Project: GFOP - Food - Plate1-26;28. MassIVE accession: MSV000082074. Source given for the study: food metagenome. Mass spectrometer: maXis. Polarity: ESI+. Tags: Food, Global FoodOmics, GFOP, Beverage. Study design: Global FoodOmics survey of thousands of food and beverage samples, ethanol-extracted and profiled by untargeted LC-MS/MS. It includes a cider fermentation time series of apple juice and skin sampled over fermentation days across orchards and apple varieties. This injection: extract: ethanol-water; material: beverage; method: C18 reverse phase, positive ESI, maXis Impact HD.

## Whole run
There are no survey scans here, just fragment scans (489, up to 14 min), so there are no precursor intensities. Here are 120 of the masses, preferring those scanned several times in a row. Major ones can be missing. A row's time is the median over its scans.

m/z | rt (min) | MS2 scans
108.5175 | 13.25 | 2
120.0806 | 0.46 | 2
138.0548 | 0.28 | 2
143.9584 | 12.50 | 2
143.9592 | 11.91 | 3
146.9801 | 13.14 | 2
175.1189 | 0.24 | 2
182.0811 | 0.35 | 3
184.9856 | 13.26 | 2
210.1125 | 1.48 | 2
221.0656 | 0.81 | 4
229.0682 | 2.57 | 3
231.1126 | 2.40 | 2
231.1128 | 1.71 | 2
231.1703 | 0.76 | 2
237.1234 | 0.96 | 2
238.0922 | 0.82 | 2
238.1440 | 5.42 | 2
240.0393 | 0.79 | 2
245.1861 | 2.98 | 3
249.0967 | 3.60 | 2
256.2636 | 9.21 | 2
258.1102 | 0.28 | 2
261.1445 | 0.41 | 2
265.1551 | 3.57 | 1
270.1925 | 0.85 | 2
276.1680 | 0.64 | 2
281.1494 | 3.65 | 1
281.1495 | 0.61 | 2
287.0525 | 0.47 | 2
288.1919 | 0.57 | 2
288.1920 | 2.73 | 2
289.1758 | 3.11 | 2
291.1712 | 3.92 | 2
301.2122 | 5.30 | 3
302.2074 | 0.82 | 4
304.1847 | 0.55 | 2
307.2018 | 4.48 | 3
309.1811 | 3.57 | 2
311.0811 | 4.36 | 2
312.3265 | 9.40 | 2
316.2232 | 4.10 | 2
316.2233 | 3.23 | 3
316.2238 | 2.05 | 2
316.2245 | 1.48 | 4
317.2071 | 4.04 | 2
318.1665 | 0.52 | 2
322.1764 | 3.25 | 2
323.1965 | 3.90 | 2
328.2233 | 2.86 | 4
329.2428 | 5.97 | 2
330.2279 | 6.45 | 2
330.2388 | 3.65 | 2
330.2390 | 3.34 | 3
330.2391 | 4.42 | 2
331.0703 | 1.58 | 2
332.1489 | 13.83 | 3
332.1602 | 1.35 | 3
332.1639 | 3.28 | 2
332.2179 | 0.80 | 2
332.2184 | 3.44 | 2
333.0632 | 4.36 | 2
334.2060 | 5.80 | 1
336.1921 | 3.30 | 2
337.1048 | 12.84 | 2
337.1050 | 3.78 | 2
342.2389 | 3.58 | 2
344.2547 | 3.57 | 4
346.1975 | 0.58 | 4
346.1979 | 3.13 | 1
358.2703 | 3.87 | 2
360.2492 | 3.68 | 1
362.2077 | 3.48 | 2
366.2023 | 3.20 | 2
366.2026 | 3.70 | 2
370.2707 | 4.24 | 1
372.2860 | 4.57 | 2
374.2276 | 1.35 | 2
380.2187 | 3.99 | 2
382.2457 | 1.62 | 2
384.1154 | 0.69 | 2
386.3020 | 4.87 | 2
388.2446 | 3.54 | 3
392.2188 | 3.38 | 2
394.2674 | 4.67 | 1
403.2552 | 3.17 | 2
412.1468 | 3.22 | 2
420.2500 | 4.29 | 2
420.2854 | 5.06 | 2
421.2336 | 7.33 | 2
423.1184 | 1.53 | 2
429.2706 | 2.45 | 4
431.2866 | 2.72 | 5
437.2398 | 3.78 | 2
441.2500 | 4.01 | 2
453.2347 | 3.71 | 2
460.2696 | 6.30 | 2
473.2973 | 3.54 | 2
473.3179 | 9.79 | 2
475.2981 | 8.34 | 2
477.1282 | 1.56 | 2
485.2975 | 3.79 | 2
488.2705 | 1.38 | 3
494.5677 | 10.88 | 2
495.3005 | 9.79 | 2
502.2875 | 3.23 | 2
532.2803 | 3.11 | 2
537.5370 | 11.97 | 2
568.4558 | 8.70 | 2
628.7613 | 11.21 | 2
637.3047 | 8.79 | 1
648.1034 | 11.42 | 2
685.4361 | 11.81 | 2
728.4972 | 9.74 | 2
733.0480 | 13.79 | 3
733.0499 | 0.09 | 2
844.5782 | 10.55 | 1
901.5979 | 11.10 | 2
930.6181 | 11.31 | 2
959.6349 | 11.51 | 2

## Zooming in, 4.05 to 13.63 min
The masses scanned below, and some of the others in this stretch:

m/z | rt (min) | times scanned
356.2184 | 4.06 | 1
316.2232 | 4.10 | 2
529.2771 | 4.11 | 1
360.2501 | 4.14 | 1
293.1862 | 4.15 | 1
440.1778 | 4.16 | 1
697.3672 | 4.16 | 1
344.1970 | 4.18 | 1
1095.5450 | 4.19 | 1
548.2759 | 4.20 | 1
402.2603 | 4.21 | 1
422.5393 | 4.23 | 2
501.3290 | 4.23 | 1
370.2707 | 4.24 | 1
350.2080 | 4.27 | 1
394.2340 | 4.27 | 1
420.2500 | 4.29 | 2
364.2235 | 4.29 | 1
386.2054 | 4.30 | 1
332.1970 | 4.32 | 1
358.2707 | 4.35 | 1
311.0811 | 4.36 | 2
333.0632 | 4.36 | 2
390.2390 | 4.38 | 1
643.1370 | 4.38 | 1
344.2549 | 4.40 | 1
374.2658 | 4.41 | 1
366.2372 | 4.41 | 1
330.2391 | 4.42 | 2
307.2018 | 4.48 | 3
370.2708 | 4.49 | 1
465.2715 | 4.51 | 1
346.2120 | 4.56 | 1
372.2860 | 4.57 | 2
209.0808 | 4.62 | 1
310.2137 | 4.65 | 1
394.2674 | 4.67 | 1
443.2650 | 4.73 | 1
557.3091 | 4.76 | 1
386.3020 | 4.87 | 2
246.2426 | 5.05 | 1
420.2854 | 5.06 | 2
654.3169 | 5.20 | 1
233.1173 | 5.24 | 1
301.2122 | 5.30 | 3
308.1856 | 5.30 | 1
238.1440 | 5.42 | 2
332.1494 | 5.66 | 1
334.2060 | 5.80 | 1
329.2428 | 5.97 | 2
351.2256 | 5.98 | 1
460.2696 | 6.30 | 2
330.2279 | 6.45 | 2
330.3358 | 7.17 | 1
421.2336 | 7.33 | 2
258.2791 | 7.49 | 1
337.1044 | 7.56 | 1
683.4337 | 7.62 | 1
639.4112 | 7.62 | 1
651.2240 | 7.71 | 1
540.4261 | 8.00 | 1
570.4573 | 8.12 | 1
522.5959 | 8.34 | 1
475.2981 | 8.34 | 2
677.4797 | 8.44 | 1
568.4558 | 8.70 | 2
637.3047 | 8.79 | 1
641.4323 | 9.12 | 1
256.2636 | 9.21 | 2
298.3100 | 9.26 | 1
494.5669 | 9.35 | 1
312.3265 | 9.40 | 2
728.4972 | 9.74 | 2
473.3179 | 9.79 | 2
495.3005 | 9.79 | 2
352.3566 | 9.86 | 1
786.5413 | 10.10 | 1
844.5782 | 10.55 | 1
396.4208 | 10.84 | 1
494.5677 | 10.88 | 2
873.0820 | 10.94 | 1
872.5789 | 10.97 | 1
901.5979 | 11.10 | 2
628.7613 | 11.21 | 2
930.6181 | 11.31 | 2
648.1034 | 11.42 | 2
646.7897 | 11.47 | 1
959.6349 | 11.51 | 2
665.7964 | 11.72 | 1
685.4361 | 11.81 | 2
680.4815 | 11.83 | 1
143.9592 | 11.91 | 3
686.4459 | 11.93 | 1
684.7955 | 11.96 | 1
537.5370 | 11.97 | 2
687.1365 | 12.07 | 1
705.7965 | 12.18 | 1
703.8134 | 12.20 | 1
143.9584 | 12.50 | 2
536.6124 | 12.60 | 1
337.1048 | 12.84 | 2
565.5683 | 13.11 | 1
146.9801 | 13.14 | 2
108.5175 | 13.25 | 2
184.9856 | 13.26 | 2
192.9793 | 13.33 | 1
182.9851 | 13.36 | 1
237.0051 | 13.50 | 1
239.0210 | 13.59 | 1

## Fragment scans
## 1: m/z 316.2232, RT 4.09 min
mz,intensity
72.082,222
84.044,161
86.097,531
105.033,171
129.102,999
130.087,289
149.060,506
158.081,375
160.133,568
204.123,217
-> Low-mass fragments fit 160.133 C8H18NO2+, 158.081 C7H12NO3+, 130.087 C6H12NO2+, 129.102 C6H13N2O+, 86.097 C5H12N+. Formula candidates: C15H30N3O4+ 0.42. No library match.

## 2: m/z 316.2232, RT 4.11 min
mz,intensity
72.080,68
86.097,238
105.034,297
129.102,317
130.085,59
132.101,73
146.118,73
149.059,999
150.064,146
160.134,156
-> Best ion formula, uncertain: C15H30N3O4+. This spectrum alone may not be enough to confirm it.

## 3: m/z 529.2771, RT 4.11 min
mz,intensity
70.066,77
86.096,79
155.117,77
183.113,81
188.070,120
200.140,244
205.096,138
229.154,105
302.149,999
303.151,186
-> Likely formula C26H36N6O6 ([M+H]+, ion C26H37N6O6+).
Candidates for C26H36N6O6 [M+H]+, with the chance of each:
- CCC(C)C(NC(=O)C(N)CC(N)=O)C(=O)N1CCCC1C(=O)NC(Cc1c[nH]c2ccccc12)C(=O)O (in silico) (14%)
- CC(C)CC(NC(=O)C(N)CC(N)=O)C(=O)N1CCCC1C(=O)NC(Cc1c[nH]c2ccccc12)C(=O)O (in silico) (4%)
- not listed (82%)

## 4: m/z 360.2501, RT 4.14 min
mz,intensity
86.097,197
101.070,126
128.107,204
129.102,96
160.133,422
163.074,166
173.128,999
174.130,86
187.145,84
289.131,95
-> Likely formula C17H33N3O5 ([M+H]+, ion C17H34N3O5+).

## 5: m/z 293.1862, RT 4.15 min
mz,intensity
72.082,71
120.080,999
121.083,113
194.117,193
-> [M+H]+ of C16H24N2O3; probably CCOC(=O)C(Cc1ccccc1)NC(=O)C(N)C(C)C or a near isomer.

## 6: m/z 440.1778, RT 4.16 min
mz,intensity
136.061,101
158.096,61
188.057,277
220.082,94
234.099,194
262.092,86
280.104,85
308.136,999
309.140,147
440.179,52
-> Precursor loses C5H8O4 to 308.136. Low-mass fragments fit 158.096 C11H12N+. No formula scored well. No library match.

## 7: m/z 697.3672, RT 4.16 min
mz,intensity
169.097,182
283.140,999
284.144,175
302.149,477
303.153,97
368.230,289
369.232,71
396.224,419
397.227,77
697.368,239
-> Fragments: 396.224 C18H30N5O5+, 302.149 C16H20N3O3+, 283.140 C12H19N4O4+. Likely formula C34H48N8O8 ([M+H]+, ion C34H49N8O8+).
Candidates for C34H48N8O8 [M+H]+, with the chance of each:
- CCC(C)C(NC(=O)C(CC(N)=O)NC(=O)C(C)NC(=O)C1CCCN1)C(=O)N1CCCC1C(=O)NC(Cc1c[nH]c2ccccc12)C(=O)O (in silico) (17%)
- not listed (83%)

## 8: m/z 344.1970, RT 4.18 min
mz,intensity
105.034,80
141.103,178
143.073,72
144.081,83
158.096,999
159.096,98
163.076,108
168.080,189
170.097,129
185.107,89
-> Likely formula C19H25N3O3 ([M+H]+, ion C19H26N3O3+).
Candidates for C19H25N3O3 [M+H]+, with the chance of each:
- CC(C)CC(NC(=O)C1Cc2c([nH]c3ccccc23)C(C)N1)C(=O)O (in silico) (8%)
- CCC(C)C(NC(=O)C1Cc2c([nH]c3ccccc23)C(C)N1)C(=O)O (in silico) (5%)
- not listed (87%)

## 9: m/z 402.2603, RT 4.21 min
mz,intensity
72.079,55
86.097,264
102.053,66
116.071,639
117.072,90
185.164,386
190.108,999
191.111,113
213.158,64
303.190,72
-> Best ion formula, uncertain: C19H36N3O6+.

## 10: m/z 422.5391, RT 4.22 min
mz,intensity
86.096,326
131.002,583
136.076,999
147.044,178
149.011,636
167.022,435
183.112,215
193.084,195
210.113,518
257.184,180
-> Low-mass fragments fit 136.076 C8H10NO+, 86.096 C5H12N+. No formula scored well. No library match.

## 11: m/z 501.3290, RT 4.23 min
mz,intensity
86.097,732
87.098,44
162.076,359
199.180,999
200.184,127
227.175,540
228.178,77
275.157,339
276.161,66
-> Low-mass fragments fit 162.076 C6H12NO4+, 86.097 C5H12N+. No formula scored well. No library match.

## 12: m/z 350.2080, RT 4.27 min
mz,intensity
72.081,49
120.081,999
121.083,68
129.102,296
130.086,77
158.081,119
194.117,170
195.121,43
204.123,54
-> Likely formula C18H27N3O4 ([M+H]+, ion C18H28N3O4+).
Candidates for C18H27N3O4 [M+H]+, with the chance of each:
- CCOC(=O)C(Cc1ccccc1)NC(=O)C(NC(=O)CN)C(C)C (in silico) (20%)
- not listed (80%)

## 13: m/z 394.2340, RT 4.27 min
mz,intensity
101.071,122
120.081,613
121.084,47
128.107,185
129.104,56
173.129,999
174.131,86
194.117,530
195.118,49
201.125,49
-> Fragment formulas: 194.117 C11H16NO2+, 173.129 C8H17N2O2+, 128.107 C7H14NO+, 120.081 C8H10N+. Likely formula C20H31N3O5 ([M+H]+, ion C20H32N3O5+).

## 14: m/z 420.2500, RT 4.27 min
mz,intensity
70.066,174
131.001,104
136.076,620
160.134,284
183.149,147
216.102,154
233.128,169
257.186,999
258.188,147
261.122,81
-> Best ion formula, uncertain: C22H34N3O5+.

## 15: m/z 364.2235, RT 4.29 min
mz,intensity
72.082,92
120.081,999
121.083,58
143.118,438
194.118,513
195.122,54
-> Likely formula C19H29N3O4 ([M+H]+, ion C19H30N3O4+).

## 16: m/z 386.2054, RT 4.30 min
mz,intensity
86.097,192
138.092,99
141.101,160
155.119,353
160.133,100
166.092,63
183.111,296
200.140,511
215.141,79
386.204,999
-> Elutes with scan 15, and together they fit one molecule, C19H29N3O4, as [M+H]+ there and [M+Na]+ here. So this ion is probably C19H29N3NaO4+.

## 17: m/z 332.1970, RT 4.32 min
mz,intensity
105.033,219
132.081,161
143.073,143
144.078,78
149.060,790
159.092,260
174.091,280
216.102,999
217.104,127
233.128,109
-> Likely formula C18H25N3O3 ([M+H]+, ion C18H26N3O3+). Class: Carboxylic acids and derivatives.
Candidates for C18H25N3O3 [M+H]+, with the chance of each:
- CCOC(=O)C(Cc1c[nH]c2ccccc12)NC(=O)C(N)C(C)C (in silico) (22%)
- not listed (78%)

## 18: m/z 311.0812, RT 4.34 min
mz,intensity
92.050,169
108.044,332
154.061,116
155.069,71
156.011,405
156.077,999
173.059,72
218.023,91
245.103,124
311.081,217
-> Likely Sulfadimethoxine, COc1cc(NS(=O)(=O)c2ccc(N)cc2)nc(OC)n1 (C12H14N4O4S, [M+H]+).
Candidates for C12H14N4O4S [M+H]+, with the chance of each:
- Sulfadimethoxine, COc1cc(NS(=O)(=O)c2ccc(N)cc2)nc(OC)n1 (79%)
- sulphamoprine, COc1cc(OC)nc(NS(=O)(=O)c2ccc(N)cc2)n1 (9%)
- Sulfadoxine, COc1ncnc(NS(=O)(=O)c2ccc(N)cc2)c1OC (5%)
- not listed (7%)

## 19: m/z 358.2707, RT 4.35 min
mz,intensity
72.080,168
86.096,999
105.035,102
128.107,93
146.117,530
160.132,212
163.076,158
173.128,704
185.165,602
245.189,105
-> Likely formula C18H35N3O4 ([M+H]+, ion C18H36N3O4+).

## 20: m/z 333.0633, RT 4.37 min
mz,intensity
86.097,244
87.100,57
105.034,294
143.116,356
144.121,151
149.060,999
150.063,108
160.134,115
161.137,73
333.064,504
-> Comes out with scan 18, and the two masses fit one molecule, C12H14N4O4S, as [M+H]+ there and [M+Na]+ here. Likely Sulfadimethoxine, COc1cc(NS(=O)(=O)c2ccc(N)cc2)nc(OC)n1 (C12H14N4O4S, [M+Na]+). Class: Benzene and substituted derivatives. This ion alone may not settle the call.

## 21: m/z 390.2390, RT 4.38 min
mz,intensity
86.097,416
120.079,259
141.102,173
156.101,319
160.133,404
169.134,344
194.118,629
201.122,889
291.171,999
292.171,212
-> Assigned product ions: 291.171 C16H23N2O3+, 201.122 C9H17N2O3+, 194.118 C11H16NO2+, 86.097 C5H12N+. Best ion formula, uncertain: C21H32N3O4+.

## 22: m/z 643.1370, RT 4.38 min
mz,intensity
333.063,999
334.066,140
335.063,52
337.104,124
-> Comes out with scan 18, and together they fit one molecule, C12H14N4O4S, as [M+H]+ there and [2M+Na]+ here. The ion is then C24H28N8NaO8S2+.

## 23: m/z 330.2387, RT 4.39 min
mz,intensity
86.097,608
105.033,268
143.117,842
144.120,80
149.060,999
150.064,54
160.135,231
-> Best ion formula, uncertain: C16H32N3O4+. This spectrum alone may not be enough to confirm it.
Candidates for C16H31N3O4 [M+H]+, with the chance of each:
- Leu-Val-Val, CC(C)CC(N)C(=O)NC(C(=O)NC(C(=O)O)C(C)C)C(C)C (10%)
- Ile-Val-Val, CCC(C)C(N)C(=O)NC(C(=O)NC(C(=O)O)C(C)C)C(C)C (5%)
- not listed (85%)

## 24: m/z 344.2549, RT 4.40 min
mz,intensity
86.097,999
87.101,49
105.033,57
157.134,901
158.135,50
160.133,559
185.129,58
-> Likely formula C17H33N3O4 ([M+H]+, ion C17H34N3O4+).

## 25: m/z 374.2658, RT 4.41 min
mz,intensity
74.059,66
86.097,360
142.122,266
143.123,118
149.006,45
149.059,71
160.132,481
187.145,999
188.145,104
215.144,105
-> Fragments: 215.144 C15H19O+, 187.145 C9H19N2O2+, 149.059 C9H9O2+, 142.122 C8H16NO+, 86.097 C5H12N+, 74.059 C3H8NO+. Likely formula C18H35N3O5 ([M+H]+, ion C18H36N3O5+).

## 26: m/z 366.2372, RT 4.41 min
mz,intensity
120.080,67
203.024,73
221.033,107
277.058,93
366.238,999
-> Elutes with scan 24, and the two masses fit one molecule, C17H33N3O4, as [M+H]+ there and [M+Na]+ here. The ion is then C17H33N3NaO4+.

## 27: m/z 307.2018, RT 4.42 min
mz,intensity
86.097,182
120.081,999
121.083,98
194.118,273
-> Assigned product ions: 194.118 C11H16NO2+, 120.081 C8H10N+. Likely formula C17H26N2O3 ([M+H]+, ion C17H27N2O3+).
Candidates for C17H26N2O3 [M+H]+, with the chance of each:
- CCOC(=O)C(Cc1ccccc1)NC(=O)C(N)CC(C)C (7%)
- CCOC(=O)C(Cc1ccccc1)NC(=O)C(N)C(C)CC (in silico) (6%)
- not listed (87%)

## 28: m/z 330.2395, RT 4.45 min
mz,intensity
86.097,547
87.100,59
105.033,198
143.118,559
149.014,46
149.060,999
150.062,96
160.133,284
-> Low-mass fragments fit 160.133 C8H18NO2+, 143.118 C7H15N2O+, 86.097 C5H12N+. Formula candidates: C16H32N3O4+ 0.14. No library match.

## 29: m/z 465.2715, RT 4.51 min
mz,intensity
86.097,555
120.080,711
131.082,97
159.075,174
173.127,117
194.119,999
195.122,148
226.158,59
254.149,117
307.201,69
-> Low-mass fragments fit 131.082 C5H11N2O2+, 86.097 C5H12N+. No formula scored well. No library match.

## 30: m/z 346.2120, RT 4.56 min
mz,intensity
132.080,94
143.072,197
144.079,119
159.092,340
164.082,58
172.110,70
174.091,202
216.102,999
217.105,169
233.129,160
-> Fragments: 233.129 C13H17N2O2+, 216.102 C13H14NO2+, 174.091 C11H12NO+, 159.092 C10H11N2+. [M+H]+ of C19H27N3O3; a weak lead is CCOC(=O)C(Cc1c[nH]c2ccccc12)NC(=O)C(N)CC(C)C or something close to it. Class: Carboxylic acids and derivatives.

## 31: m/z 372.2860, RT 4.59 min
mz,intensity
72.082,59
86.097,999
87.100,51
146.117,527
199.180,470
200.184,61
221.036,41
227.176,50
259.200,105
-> Likely formula C19H37N3O4 ([M+H]+, ion C19H38N3O4+).

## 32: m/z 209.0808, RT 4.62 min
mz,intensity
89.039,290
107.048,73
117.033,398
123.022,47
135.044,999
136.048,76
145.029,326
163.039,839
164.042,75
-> [M+H]+ of C11H12O4. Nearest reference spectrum Ethyl caffeate, c1(O)cc(C=CC(=O)OCC)ccc1O; the fit is partial, so an isomer is as likely.

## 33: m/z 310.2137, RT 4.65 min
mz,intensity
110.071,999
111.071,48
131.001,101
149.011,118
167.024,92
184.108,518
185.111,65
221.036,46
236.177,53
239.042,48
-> [M+H]+ of C16H27N3O3; a weak lead is ethyl (2S)-3-(1H-imidazol-5-yl)-2-(octanoylamino)propanoate, CCCCCCCC(=O)NC(Cc1cnc[nH]1)C(=O)OCC or something close to it. Class: Carboxylic acids and derivatives.
Candidates for C16H27N3O3 [M+H]+, with the chance of each:
- ethyl (2S)-3-(1H-imidazol-5-yl)-2-(octanoylamino)propanoate, CCCCCCCC(=O)NC(Cc1cnc[nH]1)C(=O)OCC (34%)
- His-C10:0, CCCCCCCCCC(=O)NC(Cc1ncc[nH]1)C(=O)O (10%)
- C10:0 N-Acyl Histidine, CCCCCCCCCC(=O)NC(Cc1cnc[nH]1)C(=O)O (5%)
- not listed (51%)

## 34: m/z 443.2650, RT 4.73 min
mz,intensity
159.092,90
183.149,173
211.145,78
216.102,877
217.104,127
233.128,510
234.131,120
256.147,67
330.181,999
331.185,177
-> Low-mass fragments fit 159.092 C10H11N2+. No formula scored well. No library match.

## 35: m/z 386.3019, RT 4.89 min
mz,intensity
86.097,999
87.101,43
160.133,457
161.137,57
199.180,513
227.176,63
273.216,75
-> Likely formula C20H39N3O4 ([M+H]+, ion C20H40N3O4+).

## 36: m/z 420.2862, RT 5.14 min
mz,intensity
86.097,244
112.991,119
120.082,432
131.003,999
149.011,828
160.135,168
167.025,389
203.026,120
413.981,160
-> Likely formula C23H37N3O4 ([M+H]+, ion C23H38N3O4+).

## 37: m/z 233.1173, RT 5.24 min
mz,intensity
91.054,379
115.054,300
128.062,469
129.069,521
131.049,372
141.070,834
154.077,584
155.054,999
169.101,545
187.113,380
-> Precursor loses CH2O2 + H2O to 169.101. Assigned ions: 169.101 C13H13+, 141.070 C11H9+, 129.069 C10H9+. Likely formula C14H16O3 ([M+H]+, ion C14H17O3+).

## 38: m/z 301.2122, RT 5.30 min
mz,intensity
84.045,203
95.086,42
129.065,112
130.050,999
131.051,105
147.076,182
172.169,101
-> Assigned ions: 147.076 C5H11N2O3+, 130.050 C5H8NO3+, 84.045 C4H6NO+. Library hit: Gln-C10:0; C15H28N2O4; [M+H]+; CCCCCCCCCC(=O)NC(CCC(N)=O)C(=O)O.

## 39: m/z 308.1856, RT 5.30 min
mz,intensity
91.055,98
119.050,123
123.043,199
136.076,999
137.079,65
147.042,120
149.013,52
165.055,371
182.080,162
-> Tyr-C8:0, C17H25NO4, [M+H]+, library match (level 2). SMILES CCCCCCCC(=O)NC(Cc1ccc(O)cc1)C(=O)O Regioisomers cannot be ruled out by MS2.

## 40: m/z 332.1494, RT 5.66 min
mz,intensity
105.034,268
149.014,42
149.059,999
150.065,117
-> Peaks explained: 149.059 C9H9O2+, 105.034 C7H5O+. Tentatively Diethylene glycol dibenzoate, O=C(OCCOCCOC(=O)c1ccccc1)c1ccccc1 (C18H18O5, [M+NH4]+). Class: Benzene and substituted derivatives.
Candidates for C18H18O5 [M+NH4]+, with the chance of each:
- Diethylene glycol dibenzoate, O=C(OCCOCCOC(=O)c1ccccc1)c1ccccc1 (51%)
- not listed (49%)

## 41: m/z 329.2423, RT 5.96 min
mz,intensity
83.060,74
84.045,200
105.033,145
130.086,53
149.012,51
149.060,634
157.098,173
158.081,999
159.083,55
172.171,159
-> Fragments: 158.081 C7H12NO3+, 149.060 C9H9O2+. Best ion formula, uncertain: C17H33N2O4+.

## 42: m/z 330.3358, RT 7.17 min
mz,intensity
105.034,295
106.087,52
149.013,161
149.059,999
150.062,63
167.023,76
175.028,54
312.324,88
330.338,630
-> Best ion formula, uncertain: C20H44NO2+. This scan alone may not settle the call.

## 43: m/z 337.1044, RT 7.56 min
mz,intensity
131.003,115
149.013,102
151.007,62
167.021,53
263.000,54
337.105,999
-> Composition C18H18NaO5+; not identified further. This ion alone may not settle the call.

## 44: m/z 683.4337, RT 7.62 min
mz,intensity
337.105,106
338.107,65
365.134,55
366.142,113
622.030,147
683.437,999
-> Composition C35H64NaO11+; not identified further. This ion alone may not settle the call.

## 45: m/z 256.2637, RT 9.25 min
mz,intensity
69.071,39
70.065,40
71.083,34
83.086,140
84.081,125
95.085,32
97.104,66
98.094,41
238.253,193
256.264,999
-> Fragments: 238.253 C16H32N+, 84.081 C5H10N+, 83.086 C6H11+. Composition C16H34NO+; not identified further. Possibly formed in the source.

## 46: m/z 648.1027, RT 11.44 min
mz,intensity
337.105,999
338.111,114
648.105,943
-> Formula candidates: C23H31NNaO15S2+ 0.40. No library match.

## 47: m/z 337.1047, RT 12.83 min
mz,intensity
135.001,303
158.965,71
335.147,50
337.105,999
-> Best ion formula, uncertain: C18H18NaO5+.

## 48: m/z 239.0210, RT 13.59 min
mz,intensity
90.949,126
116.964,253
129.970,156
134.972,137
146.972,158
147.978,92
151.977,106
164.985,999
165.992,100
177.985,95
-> Likely inorganic or metal-containing ion.

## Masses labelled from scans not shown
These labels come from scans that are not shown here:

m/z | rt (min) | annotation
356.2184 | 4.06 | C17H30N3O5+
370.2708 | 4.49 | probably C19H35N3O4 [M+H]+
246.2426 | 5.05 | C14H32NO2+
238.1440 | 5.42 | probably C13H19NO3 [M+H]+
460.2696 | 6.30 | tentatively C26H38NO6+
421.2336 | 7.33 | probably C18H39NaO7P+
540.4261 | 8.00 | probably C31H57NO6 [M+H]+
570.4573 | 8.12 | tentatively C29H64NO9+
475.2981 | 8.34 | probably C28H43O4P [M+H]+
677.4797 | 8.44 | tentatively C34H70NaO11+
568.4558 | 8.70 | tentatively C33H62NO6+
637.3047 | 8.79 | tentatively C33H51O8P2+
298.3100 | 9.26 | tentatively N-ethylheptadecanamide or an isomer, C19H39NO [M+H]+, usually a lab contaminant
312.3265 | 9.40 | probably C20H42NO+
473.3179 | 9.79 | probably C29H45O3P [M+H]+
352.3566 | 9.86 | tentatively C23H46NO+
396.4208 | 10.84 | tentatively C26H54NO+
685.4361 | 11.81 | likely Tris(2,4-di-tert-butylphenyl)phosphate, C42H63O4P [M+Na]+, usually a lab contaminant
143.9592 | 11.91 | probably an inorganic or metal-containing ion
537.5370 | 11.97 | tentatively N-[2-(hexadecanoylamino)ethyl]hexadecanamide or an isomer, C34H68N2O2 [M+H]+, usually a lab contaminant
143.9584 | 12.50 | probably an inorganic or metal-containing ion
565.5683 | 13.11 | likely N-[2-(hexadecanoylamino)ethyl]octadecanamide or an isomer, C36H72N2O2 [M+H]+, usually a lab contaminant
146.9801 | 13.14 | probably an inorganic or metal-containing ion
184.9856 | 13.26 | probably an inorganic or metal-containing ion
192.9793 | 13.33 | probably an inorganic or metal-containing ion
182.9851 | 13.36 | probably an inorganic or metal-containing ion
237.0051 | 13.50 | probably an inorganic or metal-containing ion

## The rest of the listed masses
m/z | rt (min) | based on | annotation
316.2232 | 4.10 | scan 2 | tentatively C15H30N3O4+
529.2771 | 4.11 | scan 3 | probably C26H36N6O6 [M+H]+
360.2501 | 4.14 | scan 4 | probably C17H33N3O5 [M+H]+
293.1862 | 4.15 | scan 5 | likely CCOC(=O)C(Cc1ccccc1)NC(=O)C(N)C(C)C or an isomer, C16H24N2O3 [M+H]+
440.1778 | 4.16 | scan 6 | unassigned
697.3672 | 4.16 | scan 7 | probably C34H48N8O8 [M+H]+
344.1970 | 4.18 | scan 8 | probably C19H25N3O3 [M+H]+
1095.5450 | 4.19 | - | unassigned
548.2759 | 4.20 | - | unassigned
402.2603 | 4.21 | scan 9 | tentatively C19H36N3O6+
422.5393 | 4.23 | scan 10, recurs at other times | unassigned (perhaps background, or a peak's tail)
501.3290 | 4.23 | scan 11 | unassigned
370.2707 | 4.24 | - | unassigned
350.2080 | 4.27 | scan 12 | probably C18H27N3O4 [M+H]+
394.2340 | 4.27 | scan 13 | probably C20H31N3O5 [M+H]+
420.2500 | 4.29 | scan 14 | tentatively C22H34N3O5+
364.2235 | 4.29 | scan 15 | probably C19H29N3O4 [M+H]+
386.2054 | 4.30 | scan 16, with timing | probably [M+Na]+ of the molecule that gives 364.2235 (C19H29N3O4)
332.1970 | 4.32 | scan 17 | probably C18H25N3O3 [M+H]+
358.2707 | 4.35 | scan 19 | probably C18H35N3O4 [M+H]+
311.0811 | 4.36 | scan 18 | likely Sulfadimethoxine, C12H14N4O4S [M+H]+, often an added standard
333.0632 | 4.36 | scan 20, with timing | probably [M+Na]+ of the molecule that gives 311.0811 (likely Sulfadimethoxine), often an added standard
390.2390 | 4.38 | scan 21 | tentatively C21H32N3O4+
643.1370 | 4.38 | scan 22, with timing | probably [2M+Na]+ of the molecule that gives 311.0811 (likely Sulfadimethoxine), often an added standard
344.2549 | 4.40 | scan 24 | probably C17H33N3O4 [M+H]+
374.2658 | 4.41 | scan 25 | probably C18H35N3O5 [M+H]+
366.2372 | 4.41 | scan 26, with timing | probably [M+Na]+ of the molecule that gives 344.2549 (C17H33N3O4)
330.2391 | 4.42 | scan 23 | tentatively C16H32N3O4+
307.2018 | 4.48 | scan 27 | probably C17H26N2O3 [M+H]+
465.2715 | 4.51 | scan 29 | unassigned
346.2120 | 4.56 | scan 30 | tentatively CCOC(=O)C(Cc1c[nH]c2ccccc12)NC(=O)C(N)CC(C)C or an isomer, C19H27N3O3 [M+H]+
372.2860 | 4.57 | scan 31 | probably C19H37N3O4 [M+H]+
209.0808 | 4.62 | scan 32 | tentatively Ethyl caffeate or an isomer, C11H12O4 [M+H]+
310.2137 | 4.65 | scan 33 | tentatively ethyl (2S)-3-(1H-imidazol-5-yl)-2-(octanoylamino)propanoate or an isomer, C16H27N3O3 [M+H]+
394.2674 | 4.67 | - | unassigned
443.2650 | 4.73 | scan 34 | unassigned
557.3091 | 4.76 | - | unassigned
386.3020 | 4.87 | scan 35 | probably C20H39N3O4 [M+H]+
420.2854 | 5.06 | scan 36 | probably C23H37N3O4 [M+H]+
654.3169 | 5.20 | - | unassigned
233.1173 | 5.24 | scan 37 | probably C14H16O3 [M+H]+
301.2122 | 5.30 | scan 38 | putatively Gln-C10:0, C15H28N2O4 [M+H]+
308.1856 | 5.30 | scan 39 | putatively Tyr-C8:0, C17H25NO4 [M+H]+
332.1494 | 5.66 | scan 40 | tentatively Diethylene glycol dibenzoate, C18H18O5 [M+NH4]+, usually a lab contaminant
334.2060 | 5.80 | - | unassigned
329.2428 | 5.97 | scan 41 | tentatively C17H33N2O4+
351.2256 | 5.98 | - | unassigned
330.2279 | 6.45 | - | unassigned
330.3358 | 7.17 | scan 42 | tentatively C20H44NO2+
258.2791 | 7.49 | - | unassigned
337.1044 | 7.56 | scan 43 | probably C18H18NaO5+
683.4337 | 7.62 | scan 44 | probably C35H64NaO11+
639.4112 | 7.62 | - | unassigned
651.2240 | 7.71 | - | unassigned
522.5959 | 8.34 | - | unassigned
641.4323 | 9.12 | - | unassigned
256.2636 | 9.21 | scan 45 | C16H34NO+
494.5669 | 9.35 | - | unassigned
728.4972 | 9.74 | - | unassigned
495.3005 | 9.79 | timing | probably [M+Na]+ of the molecule that gives 473.3179 (C29H45O3P)
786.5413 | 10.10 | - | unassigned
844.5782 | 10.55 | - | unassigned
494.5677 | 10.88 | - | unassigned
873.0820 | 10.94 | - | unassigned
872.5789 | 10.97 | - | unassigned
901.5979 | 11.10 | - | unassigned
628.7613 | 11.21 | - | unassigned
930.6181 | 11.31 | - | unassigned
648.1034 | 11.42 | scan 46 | unassigned
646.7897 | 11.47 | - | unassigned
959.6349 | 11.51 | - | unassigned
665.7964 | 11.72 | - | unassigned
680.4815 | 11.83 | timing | probably [M+NH4]+ of the molecule that gives 685.4361 (likely Tris(2,4-di-tert-butylphenyl)phosphate), usually a lab contaminant
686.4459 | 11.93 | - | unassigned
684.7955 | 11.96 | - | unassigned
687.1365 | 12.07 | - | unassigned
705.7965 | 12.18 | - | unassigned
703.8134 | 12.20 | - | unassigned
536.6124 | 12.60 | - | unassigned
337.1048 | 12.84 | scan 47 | tentatively C18H18NaO5+
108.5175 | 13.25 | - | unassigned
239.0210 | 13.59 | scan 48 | probably an inorganic or metal-containing ion

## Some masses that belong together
- At 4.29 min, 2 masses probably come from one molecule, C19H29N3O4: 364.2235 [M+H]+ and 386.2054 [M+Na]+.
- At 4.36 min, 3 masses probably come from one molecule, likely Sulfadimethoxine (C12H14N4O4S), often an added standard: 311.0811 [M+H]+, 333.0632 [M+Na]+ and 643.1370 [2M+Na]+.
- At 4.40 min, 2 masses probably come from one molecule, C17H33N3O4: 344.2549 [M+H]+ and 366.2372 [M+Na]+.
- At 9.79 min, 2 masses probably come from one molecule, C29H45O3P: 473.3179 [M+H]+ and 495.3005 [M+Na]+.
- At 11.81 min, 2 masses probably come from one molecule, likely Tris(2,4-di-tert-butylphenyl)phosphate (C42H63O4P), usually a lab contaminant: 685.4361 [M+Na]+ and 680.4815 [M+NH4]+.